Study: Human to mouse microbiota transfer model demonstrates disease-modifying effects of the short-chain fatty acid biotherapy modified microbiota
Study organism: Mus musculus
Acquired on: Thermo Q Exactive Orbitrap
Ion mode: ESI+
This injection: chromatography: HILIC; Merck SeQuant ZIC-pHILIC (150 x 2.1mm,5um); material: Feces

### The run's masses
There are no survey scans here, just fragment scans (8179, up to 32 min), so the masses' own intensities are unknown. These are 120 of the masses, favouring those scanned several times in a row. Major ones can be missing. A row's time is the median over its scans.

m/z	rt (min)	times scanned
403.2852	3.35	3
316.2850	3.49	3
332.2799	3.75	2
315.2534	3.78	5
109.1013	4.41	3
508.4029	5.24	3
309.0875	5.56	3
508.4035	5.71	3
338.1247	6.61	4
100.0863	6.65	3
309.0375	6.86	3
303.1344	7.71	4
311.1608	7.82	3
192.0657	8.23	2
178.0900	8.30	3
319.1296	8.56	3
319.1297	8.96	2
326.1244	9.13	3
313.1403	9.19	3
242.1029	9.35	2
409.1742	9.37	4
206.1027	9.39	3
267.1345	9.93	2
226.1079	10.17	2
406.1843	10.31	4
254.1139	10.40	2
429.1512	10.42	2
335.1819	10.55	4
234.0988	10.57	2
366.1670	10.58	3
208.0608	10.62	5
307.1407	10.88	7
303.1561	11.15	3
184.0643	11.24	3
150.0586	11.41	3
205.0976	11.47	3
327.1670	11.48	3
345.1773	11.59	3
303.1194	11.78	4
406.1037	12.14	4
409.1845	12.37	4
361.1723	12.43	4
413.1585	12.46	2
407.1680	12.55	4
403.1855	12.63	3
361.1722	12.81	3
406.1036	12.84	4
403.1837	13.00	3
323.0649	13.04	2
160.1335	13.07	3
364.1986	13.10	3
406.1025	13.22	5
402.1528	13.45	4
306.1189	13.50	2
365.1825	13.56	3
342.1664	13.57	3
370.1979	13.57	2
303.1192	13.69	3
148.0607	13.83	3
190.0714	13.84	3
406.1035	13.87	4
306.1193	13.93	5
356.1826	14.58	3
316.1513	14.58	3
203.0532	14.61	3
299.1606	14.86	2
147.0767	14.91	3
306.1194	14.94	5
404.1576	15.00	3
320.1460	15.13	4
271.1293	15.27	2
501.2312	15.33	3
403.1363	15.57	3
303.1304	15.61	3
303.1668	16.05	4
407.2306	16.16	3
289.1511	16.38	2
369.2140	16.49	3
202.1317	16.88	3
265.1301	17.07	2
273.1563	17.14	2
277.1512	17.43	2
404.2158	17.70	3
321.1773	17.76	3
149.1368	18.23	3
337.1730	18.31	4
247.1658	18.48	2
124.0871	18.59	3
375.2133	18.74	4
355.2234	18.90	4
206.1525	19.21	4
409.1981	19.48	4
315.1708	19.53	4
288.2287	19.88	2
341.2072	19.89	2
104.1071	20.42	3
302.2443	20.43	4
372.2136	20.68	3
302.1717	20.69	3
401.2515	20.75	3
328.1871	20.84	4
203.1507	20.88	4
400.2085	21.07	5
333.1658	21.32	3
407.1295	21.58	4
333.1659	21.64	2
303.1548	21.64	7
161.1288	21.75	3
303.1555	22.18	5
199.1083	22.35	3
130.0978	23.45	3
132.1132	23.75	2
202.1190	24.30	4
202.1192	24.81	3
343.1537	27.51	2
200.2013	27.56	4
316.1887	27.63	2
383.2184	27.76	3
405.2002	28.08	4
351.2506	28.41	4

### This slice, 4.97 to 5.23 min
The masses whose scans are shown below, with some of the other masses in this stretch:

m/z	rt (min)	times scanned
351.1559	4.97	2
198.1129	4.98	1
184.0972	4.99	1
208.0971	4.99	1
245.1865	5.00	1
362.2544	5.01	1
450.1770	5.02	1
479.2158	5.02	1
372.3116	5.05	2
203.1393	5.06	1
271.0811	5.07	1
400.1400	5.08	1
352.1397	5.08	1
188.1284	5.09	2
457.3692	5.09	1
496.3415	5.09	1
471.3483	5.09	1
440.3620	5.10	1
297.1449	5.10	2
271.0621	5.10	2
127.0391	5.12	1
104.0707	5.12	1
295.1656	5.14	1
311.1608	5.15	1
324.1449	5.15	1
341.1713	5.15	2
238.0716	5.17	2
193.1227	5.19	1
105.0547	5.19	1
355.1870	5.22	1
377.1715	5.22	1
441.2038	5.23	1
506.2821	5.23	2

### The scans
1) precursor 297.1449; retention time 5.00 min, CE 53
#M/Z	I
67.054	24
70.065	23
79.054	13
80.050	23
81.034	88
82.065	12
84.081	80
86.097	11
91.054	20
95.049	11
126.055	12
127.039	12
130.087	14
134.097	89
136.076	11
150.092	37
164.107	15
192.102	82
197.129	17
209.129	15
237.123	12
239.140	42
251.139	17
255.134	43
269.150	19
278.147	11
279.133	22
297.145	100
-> The ion is C14H21N2O5+. Confidence 0.99.
Peak assignments: 67.054: C5H7+ | 70.065: C4H8N+ | 79.054: C6H7+ | 80.050: C5H6N+ | 81.034: C5H5O+ | 82.065: C5H8N+ | 84.081: C5H10N+ | 86.097: C5H12N+ | 91.054: C7H7+ | 95.049: C6H7O+ | 126.055: C6H8NO2+ | 127.039: C6H7O3+ | 130.087: C6H12NO2+ | 134.097: C9H12N+ | 136.076: C8H10NO+ | 150.092: C9H12NO+ | 164.107: C10H14NO+ | 192.102: C11H14NO2+ | 197.129: C10H17N2O2+ | 209.129: C11H17N2O2+ (loss of C3H4O3) | 237.123: C12H17N2O3+ (loss of C2H4O2) | 239.140: C12H19N2O3+ (loss of C2H2O2) | 251.139: C13H19N2O3+ (loss of CH2O2) | 255.134: C12H19N2O4+ (loss of C2H2O) | 269.150: C13H21N2O4+ (loss of CO) | 297.145: C14H21N2O5+ (precursor)

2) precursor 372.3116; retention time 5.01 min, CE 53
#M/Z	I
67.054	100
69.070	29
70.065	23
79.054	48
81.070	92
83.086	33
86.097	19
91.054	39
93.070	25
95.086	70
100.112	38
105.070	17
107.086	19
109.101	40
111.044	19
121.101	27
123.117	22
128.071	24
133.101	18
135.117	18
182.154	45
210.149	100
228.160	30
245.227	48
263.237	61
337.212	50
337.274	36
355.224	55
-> The ion is C21H42NO4+. Confidence 0.99.
Peak assignments: 67.054: C5H7+ | 69.070: C5H9+ | 79.054: C6H7+ | 81.070: C6H9+ | 83.086: C6H11+ | 91.054: C7H7+ | 93.070: C7H9+ | 95.086: C7H11+ | 105.070: C8H9+ | 107.086: C8H11+ | 109.101: C8H13+ | 111.044: C6H7O2+ | 121.101: C9H13+ | 123.117: C9H15+ | 133.101: C10H13+ | 135.117: C10H15+ | 182.154: C11H20NO+ | 228.160: C12H22NO3+ | 245.227: C18H29+ | 263.237: C18H31O+ | 337.274: C21H37O3+ (loss of H2O + NH3)

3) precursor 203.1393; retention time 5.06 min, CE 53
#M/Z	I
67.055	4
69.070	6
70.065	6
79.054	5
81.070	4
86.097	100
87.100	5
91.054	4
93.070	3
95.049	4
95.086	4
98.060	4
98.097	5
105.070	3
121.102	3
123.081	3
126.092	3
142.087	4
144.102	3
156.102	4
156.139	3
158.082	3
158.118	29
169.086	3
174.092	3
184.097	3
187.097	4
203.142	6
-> The ion is C9H19N2O3+. Confidence 0.99.
Peak assignments: 69.070: C5H9+ | 70.065: C4H8N+ | 79.054: C6H7+ | 86.097: C5H12N+ | 91.054: C7H7+ | 98.060: C5H8NO+ | 98.097: C6H12N+ | 158.118: C8H16NO2+ (loss of CH3NO) | 203.142: C9H19N2O3+ (precursor)

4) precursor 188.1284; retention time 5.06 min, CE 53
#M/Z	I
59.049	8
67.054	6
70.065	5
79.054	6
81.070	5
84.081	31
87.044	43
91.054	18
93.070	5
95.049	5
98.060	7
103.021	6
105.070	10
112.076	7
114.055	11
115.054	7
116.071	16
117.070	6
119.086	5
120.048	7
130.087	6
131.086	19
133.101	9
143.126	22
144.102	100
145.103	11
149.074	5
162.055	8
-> The ion is C9H18NO3+. Confidence 0.98.
Peak assignments: 59.049: C3H7O+ | 67.054: C5H7+ | 70.065: C4H8N+ | 79.054: C6H7+ | 81.070: C6H9+ | 84.081: C5H10N+ | 87.044: C4H7O2+ | 91.054: C7H7+ | 93.070: C7H9+ | 95.049: C6H7O+ | 98.060: C5H8NO+ (loss of C4H10O2) | 105.070: C8H9+ | 112.076: C6H10NO+ (loss of C3H8O2) | 114.055: C5H8NO2+ (loss of C4H10O) | 116.071: C5H10NO2+ (loss of C4H8O) | 117.070: C9H9+ | 130.087: C6H12NO2+ (loss of C3H6O) | 144.102: C7H14NO2+ (loss of C2H4O)

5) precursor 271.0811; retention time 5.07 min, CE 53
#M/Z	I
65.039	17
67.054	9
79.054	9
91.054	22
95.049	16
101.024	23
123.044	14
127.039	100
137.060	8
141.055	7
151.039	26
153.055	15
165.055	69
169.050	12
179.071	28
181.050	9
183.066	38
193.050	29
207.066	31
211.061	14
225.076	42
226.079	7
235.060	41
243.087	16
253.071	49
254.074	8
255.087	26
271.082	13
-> Ion C12H15O7+, likely [M+H]+ of C12H14O7; structure open. Confidence 0.72.
Peak assignments: 65.039: C5H5+ | 67.054: C5H7+ | 79.054: C6H7+ | 91.054: C7H7+ | 95.049: C6H7O+ | 101.024: C4H5O3+ | 123.044: C7H7O2+ | 127.039: C6H7O3+ | 137.060: C8H9O2+ | 141.055: C7H9O3+ | 151.039: C8H7O3+ | 153.055: C8H9O3+ | 165.055: C9H9O3+ | 169.050: C8H9O4+ | 179.071: C10H11O3+ (loss of C2H4O4) | 181.050: C9H9O4+ (loss of C3H6O3) | 183.066: C9H11O4+ (loss of C3H4O3) | 193.050: C10H9O4+ (loss of C2H6O3) | 207.066: C11H11O4+ (loss of CH2O2 + H2O) | 211.061: C10H11O5+ (loss of C2H4O2) | 225.076: C11H13O5+ (loss of CH2O2) | 235.060: C12H11O5+ (loss of 2 H2O) | 243.087: C11H15O6+ (loss of CO) | 253.071: C12H13O6+ (loss of H2O) | 271.082: C12H15O7+ (precursor)

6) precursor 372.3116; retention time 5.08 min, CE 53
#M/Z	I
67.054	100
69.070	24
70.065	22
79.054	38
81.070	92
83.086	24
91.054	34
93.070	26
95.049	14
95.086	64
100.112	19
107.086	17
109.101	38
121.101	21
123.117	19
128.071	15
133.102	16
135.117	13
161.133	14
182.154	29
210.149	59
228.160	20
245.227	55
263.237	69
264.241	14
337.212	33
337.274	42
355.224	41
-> The ion is C21H42NO4+. Confidence 1.00.
Peak assignments: 67.054: C5H7+ | 69.070: C5H9+ | 79.054: C6H7+ | 81.070: C6H9+ | 83.086: C6H11+ | 91.054: C7H7+ | 93.070: C7H9+ | 95.049: C6H7O+ | 95.086: C7H11+ | 107.086: C8H11+ | 109.101: C8H13+ | 121.101: C9H13+ | 123.117: C9H15+ | 133.102: C10H13+ | 135.117: C10H15+ | 161.133: C12H17+ | 182.154: C11H20NO+ | 228.160: C12H22NO3+ | 245.227: C18H29+ | 263.237: C18H31O+ | 337.274: C21H37O3+ (loss of H2O + NH3)

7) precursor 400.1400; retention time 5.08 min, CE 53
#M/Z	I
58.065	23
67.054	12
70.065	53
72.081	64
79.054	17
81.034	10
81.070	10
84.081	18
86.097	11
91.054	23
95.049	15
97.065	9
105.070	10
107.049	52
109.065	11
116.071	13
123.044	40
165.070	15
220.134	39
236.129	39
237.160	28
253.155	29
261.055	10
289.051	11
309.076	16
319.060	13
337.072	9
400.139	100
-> Formula only (level 4): ion C21H22NO7+; adduct uncertain.
Peak assignments: 58.065: C3H8N+ | 67.054: C5H7+ | 70.065: C4H8N+ | 72.081: C4H10N+ | 79.054: C6H7+ | 81.034: C5H5O+ | 81.070: C6H9+ | 84.081: C5H10N+ | 86.097: C5H12N+ | 91.054: C7H7+ | 95.049: C6H7O+ | 97.065: C6H9O+ | 105.070: C8H9+ | 107.049: C7H7O+ | 109.065: C7H9O+ | 116.071: C5H10NO2+ | 123.044: C7H7O2+ | 165.070: C13H9+ | 220.134: C13H18NO2+ | 236.129: C13H18NO3+ | 309.076: C18H13O5+ (loss of C3H9NO2) | 319.060: C19H11O5+ | 337.072: C19H13O6+ | 400.139: C21H22NO7+ (precursor)

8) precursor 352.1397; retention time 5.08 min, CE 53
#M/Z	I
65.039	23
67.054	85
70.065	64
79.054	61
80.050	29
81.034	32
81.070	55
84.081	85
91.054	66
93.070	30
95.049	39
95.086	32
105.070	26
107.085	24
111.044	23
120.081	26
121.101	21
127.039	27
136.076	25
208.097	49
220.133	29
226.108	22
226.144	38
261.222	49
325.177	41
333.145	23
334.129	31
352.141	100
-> Tentative formulas, best first: C17H22NO7+ 0.92. If right, neutral C17H21NO7, [M+H]+. If C17H22NO7+: assigned product ions: 334.129 C17H20NO6+, 226.108 C11H16NO4+, 220.133 C13H18NO2+, 208.097 C11H14NO3+, 136.076 C8H10NO+, 127.039 C6H7O3+, 121.101 C9H13+, 120.081 C8H10N+, 111.044 C6H7O2+, 107.085 C8H11+, 105.070 C8H9+, 95.086 C7H11+, 95.049 C6H7O+, 93.070 C7H9+, 91.054 C7H7+, 84.081 C5H10N+, 81.070 C6H9+, 81.034 C5H5O+, 80.050 C5H6N+, 79.054 C6H7+, 70.065 C4H8N+, 67.054 C5H7+, 65.039 C5H5+. Precursor loses H2O to 334.129. The spectrum may be mixed.

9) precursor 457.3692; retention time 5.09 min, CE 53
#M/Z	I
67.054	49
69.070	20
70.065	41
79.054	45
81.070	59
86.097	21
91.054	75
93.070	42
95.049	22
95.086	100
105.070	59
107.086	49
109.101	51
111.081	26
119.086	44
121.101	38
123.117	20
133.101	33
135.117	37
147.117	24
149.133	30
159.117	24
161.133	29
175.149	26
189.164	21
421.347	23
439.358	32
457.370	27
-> Precursor loses H2O to 439.358, 2 H2O to 421.347. Fragments with one fitting formula: 161.133 C12H17+, 159.117 C12H15+, 149.133 C11H17+, 147.117 C11H15+, 135.117 C10H15+, 133.101 C10H13+, 123.117 C9H15+, 121.101 C9H13+, 119.086 C9H11+, 111.081 C7H11O+, 109.101 C8H13+, 107.086 C8H11+, 105.070 C8H9+, 95.086 C7H11+, 95.049 C6H7O+, 93.070 C7H9+, 91.054 C7H7+, 86.097 C5H12N+, 81.070 C6H9+, 79.054 C6H7+, 70.065 C4H8N+, 69.070 C5H9+, 67.054 C5H7+. Often a marker: 91.054 (benzyl or tropylium), 86.097 (leucine or isoleucine immonium), 70.065 (proline immonium); isomers are possible.

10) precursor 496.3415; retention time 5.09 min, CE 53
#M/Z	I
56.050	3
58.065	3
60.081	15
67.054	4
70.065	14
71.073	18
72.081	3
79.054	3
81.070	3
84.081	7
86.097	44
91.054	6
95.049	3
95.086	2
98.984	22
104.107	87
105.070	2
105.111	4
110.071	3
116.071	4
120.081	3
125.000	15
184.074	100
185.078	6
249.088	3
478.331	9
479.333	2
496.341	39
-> LPC 16:0, C24H50NO7P, [M+H]+; lysophosphatidylcholine by its class-specific fragments.
Peak assignments: 60.081: C3H10N+ | 70.065: C4H8N+ | 84.081: C5H10N+ | 86.097: C5H12N+ | 91.054: C7H7+ | 98.984: H4O4P+ | 104.107: C5H14NO+ | 125.000: C2H6O4P+ | 184.074: C5H15NO4P+ | 478.331: C24H49NO6P+ (loss of H2O) | 496.341: C24H51NO7P+ (precursor)

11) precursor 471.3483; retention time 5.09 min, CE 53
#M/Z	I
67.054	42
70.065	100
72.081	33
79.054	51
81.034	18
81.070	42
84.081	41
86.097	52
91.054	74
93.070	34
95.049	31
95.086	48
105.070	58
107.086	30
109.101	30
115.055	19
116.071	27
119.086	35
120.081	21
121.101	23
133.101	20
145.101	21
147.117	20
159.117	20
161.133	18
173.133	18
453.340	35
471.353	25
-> Fragments with one fitting formula: 173.133 C13H17+, 161.133 C12H17+, 159.117 C12H15+, 147.117 C11H15+, 145.101 C11H13+, 133.101 C10H13+, 121.101 C9H13+, 120.081 C8H10N+, 119.086 C9H11+, 116.071 C5H10NO2+, 115.055 C9H7+, 109.101 C8H13+, 107.086 C8H11+, 105.070 C8H9+, 95.086 C7H11+, 95.049 C6H7O+, 93.070 C7H9+, 91.054 C7H7+, 86.097 C5H12N+, 84.081 C5H10N+, 81.070 C6H9+, 81.034 C5H5O+, 79.054 C6H7+, 72.081 C4H10N+, 70.065 C4H8N+, 67.054 C5H7+. Often a marker: 120.081 (phenylalanine immonium), 91.054 (benzyl or tropylium), 86.097 (leucine or isoleucine immonium); isomers are possible.

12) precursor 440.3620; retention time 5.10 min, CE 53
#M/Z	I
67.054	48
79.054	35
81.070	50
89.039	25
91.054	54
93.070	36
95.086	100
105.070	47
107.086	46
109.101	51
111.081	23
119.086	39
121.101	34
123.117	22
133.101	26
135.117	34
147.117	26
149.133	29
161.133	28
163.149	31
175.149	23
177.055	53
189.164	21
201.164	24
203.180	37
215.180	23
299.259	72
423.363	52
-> Fragments with one fitting formula: 163.149 C12H19+, 161.133 C12H17+, 149.133 C11H17+, 147.117 C11H15+, 135.117 C10H15+, 133.101 C10H13+, 123.117 C9H15+, 121.101 C9H13+, 119.086 C9H11+, 111.081 C7H11O+, 109.101 C8H13+, 107.086 C8H11+, 105.070 C8H9+, 95.086 C7H11+, 93.070 C7H9+, 91.054 C7H7+, 89.039 C7H5+, 81.070 C6H9+, 79.054 C6H7+, 67.054 C5H7+. Often a marker: 91.054 (benzyl or tropylium); isomers are possible. The spectrum may be mixed.

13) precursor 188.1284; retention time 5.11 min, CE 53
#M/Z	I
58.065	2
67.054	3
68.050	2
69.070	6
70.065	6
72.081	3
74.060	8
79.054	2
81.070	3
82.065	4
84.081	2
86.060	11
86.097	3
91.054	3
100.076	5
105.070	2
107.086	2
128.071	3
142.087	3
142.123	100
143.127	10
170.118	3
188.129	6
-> Likely 4-methyl-2-(2-oxopropylamino)pentanoic acid, CC(=O)CNC(CC(C)C)C(=O)O or a close isomer (C9H17NO3, [M+H]+). Confidence 0.73. Likely class: Carboxylic acids and derivatives.
Peak assignments: 69.070: C5H9+ | 70.065: C4H8N+ | 74.060: C3H8NO+ | 82.065: C5H8N+ | 86.060: C4H8NO+ | 100.076: C5H10NO+ (loss of C4H8O2) | 142.123: C8H16NO+ (loss of CH2O2) | 188.129: C9H18NO3+ (precursor)

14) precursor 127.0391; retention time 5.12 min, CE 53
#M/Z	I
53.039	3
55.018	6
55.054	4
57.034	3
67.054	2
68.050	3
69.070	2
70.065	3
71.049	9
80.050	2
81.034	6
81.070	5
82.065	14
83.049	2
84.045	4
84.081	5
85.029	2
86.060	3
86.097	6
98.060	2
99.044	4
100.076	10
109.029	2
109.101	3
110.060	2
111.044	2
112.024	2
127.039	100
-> Precursor loses H2O to 109.029, CO to 99.044, CH2O2 to 81.034, C2H2O3 to 53.039. Fragments with one fitting formula: 111.044 C6H7O2+, 109.029 C6H5O2+, 99.044 C5H7O2+, 85.029 C4H5O2+, 83.049 C5H7O+, 81.034 C5H5O+, 71.049 C4H7O+, 67.054 C5H7+, 57.034 C3H5O+, 55.054 C4H7+, 55.018 C3H3O+, 53.039 C4H5+.

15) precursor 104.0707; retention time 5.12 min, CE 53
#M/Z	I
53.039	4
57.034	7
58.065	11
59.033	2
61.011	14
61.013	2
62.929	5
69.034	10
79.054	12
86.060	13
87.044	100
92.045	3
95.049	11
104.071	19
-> Ion C4H10NO2+, likely [M+H]+ of C4H9NO2; structure open. Confidence 0.91.
Possible structures for C4H9NO2 [M+H]+ (probability): gamma-Aminobutyric acid, NCCCC(=O)O: 0.36 | none of these: 0.64
Peak assignments: 57.034: C3H5O+ (loss of CH5NO) | 58.065: C3H8N+ (loss of CH2O2) | 69.034: C4H5O+ (loss of H2O + NH3) | 86.060: C4H8NO+ (loss of H2O) | 87.044: C4H7O2+ (loss of NH3) | 104.071: C4H10NO2+ (precursor)

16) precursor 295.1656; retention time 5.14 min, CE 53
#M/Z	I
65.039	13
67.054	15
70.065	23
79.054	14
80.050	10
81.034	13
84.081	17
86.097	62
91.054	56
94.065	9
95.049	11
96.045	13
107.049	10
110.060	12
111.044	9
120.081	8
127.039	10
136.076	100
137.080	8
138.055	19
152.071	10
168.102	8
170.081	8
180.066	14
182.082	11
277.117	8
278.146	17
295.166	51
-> Ion C15H23N2O4+, likely [M+H]+ of C15H22N2O4; structure open. Confidence 0.84. Likely class: Carboxylic acids and derivatives.
Possible structures for C15H22N2O4 [M+H]+ (probability): H-Tyr-Ile-OH, CCC(C)C(NC(=O)C(N)Cc1ccc(O)cc1)C(=O)O: 0.07 | H-Leu-Tyr-OH, CC(C)CC(N)C(=O)NC(Cc1ccc(O)cc1)C(=O)O: 0.06 | H-Tyr-Leu-OH, CC(C)CC(NC(=O)C(N)Cc1ccc(O)cc1)C(=O)O: 0.04 | none of these: 0.83
Peak assignments: 65.039: C5H5+ | 67.054: C5H7+ | 70.065: C4H8N+ | 79.054: C6H7+ | 80.050: C5H6N+ | 81.034: C5H5O+ | 84.081: C5H10N+ | 86.097: C5H12N+ | 91.054: C7H7+ | 94.065: C6H8N+ | 95.049: C6H7O+ | 96.045: C5H6NO+ | 107.049: C7H7O+ | 110.060: C6H8NO+ | 111.044: C6H7O2+ | 120.081: C8H10N+ | 127.039: C6H7O3+ | 136.076: C8H10NO+ | 138.055: C7H8NO2+ | 152.071: C8H10NO2+ | 168.102: C9H14NO2+ | 170.081: C8H12NO3+ | 180.066: C9H10NO3+ | 182.082: C9H12NO3+ | 295.166: C15H23N2O4+ (precursor)

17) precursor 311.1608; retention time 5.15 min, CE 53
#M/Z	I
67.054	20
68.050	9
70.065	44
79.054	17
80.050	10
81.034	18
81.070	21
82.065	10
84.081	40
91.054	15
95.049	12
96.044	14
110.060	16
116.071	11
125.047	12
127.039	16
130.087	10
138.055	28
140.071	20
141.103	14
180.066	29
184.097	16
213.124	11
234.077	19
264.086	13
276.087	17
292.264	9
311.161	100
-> Best ion formula, uncertain: C15H23N2O5+. Confidence 0.69.
Peak assignments: 67.054: C5H7+ | 68.050: C4H6N+ | 70.065: C4H8N+ | 79.054: C6H7+ | 80.050: C5H6N+ | 81.034: C5H5O+ | 81.070: C6H9+ | 82.065: C5H8N+ | 84.081: C5H10N+ | 91.054: C7H7+ | 95.049: C6H7O+ | 96.044: C5H6NO+ | 110.060: C6H8NO+ | 116.071: C5H10NO2+ | 125.047: C6H7NO2+• | 127.039: C6H7O3+ | 130.087: C6H12NO2+ | 138.055: C7H8NO2+ | 140.071: C7H10NO2+ | 141.103: C7H13N2O+ | 180.066: C9H10NO3+ | 184.097: C9H14NO3+ | 213.124: C10H17N2O3+ (loss of C5H6O2) | 234.077: C12H12NO4+ | 311.161: C15H23N2O5+ (precursor)

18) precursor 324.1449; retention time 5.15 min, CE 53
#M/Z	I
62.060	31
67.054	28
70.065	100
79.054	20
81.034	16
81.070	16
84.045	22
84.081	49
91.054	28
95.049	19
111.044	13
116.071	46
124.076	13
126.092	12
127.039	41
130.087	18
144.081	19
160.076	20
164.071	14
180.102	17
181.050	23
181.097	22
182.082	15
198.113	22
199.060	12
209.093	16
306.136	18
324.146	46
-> Best ion formula, uncertain: C16H22NO6+. Another ion of the same compound would help confirm this. Confidence 0.89. The spectrum may be mixed.
Peak assignments: 62.060: C2H8NO+ | 67.054: C5H7+ | 70.065: C4H8N+ | 79.054: C6H7+ | 81.034: C5H5O+ | 81.070: C6H9+ | 84.045: C4H6NO+ | 84.081: C5H10N+ | 91.054: C7H7+ | 95.049: C6H7O+ | 111.044: C6H7O2+ | 116.071: C5H10NO2+ | 124.076: C7H10NO+ | 126.092: C7H12NO+ | 127.039: C6H7O3+ | 130.087: C6H12NO2+ | 144.081: C10H10N+ | 160.076: C10H10NO+ | 164.071: C9H10NO2+ | 180.102: C10H14NO2+ | 181.050: C9H9O4+ | 182.082: C9H12NO3+ | 198.113: C10H16NO3+ | 199.060: C9H11O5+ | 324.146: C16H22NO6+ (precursor)

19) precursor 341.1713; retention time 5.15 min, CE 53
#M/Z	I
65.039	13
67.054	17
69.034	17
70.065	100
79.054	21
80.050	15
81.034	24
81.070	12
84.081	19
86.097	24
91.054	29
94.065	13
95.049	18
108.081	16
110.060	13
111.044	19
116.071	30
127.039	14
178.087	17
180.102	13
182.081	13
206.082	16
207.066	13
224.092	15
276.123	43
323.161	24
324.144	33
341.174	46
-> Ion C16H25N2O6+, likely [M+H]+ of C16H24N2O6; structure open. Confidence 0.77.
Possible structures for C16H24N2O6 [M+H]+ (probability): Miridesap, O=C(O)C1CCCN1C(=O)CCCCC(=O)N1CCCC1C(=O)O: 0.19 | none of these: 0.81
Peak assignments: 65.039: C5H5+ | 67.054: C5H7+ | 69.034: C4H5O+ | 70.065: C4H8N+ | 79.054: C6H7+ | 80.050: C5H6N+ | 81.034: C5H5O+ | 81.070: C6H9+ | 84.081: C5H10N+ | 86.097: C5H12N+ | 91.054: C7H7+ | 94.065: C6H8N+ | 95.049: C6H7O+ | 108.081: C7H10N+ | 110.060: C6H8NO+ | 111.044: C6H7O2+ | 116.071: C5H10NO2+ | 127.039: C6H7O3+ | 178.087: C10H12NO2+ | 180.102: C10H14NO2+ | 182.081: C9H12NO3+ | 206.082: C11H12NO3+ | 207.066: C11H11O4+ | 224.092: C11H14NO4+ | 276.123: C15H18NO4+ | 323.161: C16H23N2O5+ (loss of H2O) | 324.144: C16H22NO6+ (loss of NH3) | 341.174: C16H25N2O6+ (precursor)

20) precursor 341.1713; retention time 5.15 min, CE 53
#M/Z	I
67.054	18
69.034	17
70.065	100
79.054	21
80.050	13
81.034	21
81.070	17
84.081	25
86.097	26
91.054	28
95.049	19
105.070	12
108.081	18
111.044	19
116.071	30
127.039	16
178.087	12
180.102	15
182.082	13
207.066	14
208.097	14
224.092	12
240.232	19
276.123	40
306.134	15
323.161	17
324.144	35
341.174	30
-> The ion is C16H25N2O6+. Confidence 0.91.
Peak assignments: 67.054: C5H7+ | 69.034: C4H5O+ | 70.065: C4H8N+ | 79.054: C6H7+ | 80.050: C5H6N+ | 81.034: C5H5O+ | 81.070: C6H9+ | 84.081: C5H10N+ | 86.097: C5H12N+ | 91.054: C7H7+ | 95.049: C6H7O+ | 105.070: C8H9+ | 108.081: C7H10N+ | 111.044: C6H7O2+ | 116.071: C5H10NO2+ | 127.039: C6H7O3+ | 178.087: C10H12NO2+ | 180.102: C10H14NO2+ | 182.082: C9H12NO3+ | 207.066: C11H11O4+ | 208.097: C11H14NO3+ | 224.092: C11H14NO4+ | 276.123: C15H18NO4+ | 306.134: C16H20NO5+ (loss of H2O + NH3) | 323.161: C16H23N2O5+ (loss of H2O) | 324.144: C16H22NO6+ (loss of NH3) | 341.174: C16H25N2O6+ (precursor)

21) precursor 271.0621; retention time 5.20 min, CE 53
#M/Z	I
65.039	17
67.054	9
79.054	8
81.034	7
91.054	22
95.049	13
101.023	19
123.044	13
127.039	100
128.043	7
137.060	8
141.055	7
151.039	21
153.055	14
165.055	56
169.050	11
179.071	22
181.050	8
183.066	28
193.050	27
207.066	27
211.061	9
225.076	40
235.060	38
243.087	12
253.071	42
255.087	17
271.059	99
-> Fragments with one fitting formula: 169.050 C8H9O4+, 153.055 C8H9O3+, 141.055 C7H9O3+, 137.060 C8H9O2+, 127.039 C6H7O3+, 123.044 C7H7O2+, 101.023 C4H5O3+, 95.049 C6H7O+, 91.054 C7H7+, 81.034 C5H5O+, 79.054 C6H7+, 67.054 C5H7+, 65.039 C5H5+. Often a marker: 91.054 (benzyl or tropylium); isomers are possible. The spectrum may be mixed.

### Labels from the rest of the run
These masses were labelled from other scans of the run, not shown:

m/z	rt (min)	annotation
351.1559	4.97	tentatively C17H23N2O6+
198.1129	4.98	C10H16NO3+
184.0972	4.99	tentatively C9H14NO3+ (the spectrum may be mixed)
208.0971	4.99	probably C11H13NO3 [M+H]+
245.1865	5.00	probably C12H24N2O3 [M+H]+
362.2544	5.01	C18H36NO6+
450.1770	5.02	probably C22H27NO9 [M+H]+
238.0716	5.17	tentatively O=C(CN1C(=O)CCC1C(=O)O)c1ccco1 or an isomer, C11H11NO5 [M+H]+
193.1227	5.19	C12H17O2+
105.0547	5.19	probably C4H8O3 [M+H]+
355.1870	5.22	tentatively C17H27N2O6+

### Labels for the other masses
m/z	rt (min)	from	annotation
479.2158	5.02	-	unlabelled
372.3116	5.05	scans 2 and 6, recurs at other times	C21H42NO4+ (perhaps background, or a peak's tail)
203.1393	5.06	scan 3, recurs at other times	C9H19N2O3+ (perhaps background, or a peak's tail)
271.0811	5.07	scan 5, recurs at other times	probably C12H14O7 [M+H]+ (perhaps background, or a peak's tail)
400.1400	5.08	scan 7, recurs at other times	C21H22NO7+ (perhaps background, or a peak's tail)
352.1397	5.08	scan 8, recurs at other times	unlabelled (perhaps background, or a peak's tail)
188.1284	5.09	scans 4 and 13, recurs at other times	likely 4-methyl-2-(2-oxopropylamino)pentanoic acid or an isomer, C9H17NO3 [M+H]+ (perhaps background, or a peak's tail)
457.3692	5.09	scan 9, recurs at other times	unlabelled (perhaps background, or a peak's tail)
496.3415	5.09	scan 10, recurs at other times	LPC 16:0, C24H50NO7P [M+H]+ (perhaps background, or a peak's tail)
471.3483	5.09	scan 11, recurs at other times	unlabelled (perhaps background, or a peak's tail)
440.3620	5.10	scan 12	unlabelled
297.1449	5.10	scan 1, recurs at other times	C14H21N2O5+ (perhaps background, or a peak's tail)
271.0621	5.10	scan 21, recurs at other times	unlabelled (perhaps background, or a peak's tail)
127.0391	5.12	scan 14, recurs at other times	unlabelled (perhaps background, or a peak's tail)
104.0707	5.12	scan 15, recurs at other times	probably C4H9NO2 [M+H]+ (perhaps background, or a peak's tail)
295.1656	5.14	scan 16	probably C15H22N2O4 [M+H]+
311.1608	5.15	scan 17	tentatively C15H23N2O5+
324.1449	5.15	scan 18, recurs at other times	tentatively C16H22NO6+ (the spectrum may be mixed) (perhaps background, or a peak's tail)
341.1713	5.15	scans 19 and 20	probably C16H24N2O6 [M+H]+
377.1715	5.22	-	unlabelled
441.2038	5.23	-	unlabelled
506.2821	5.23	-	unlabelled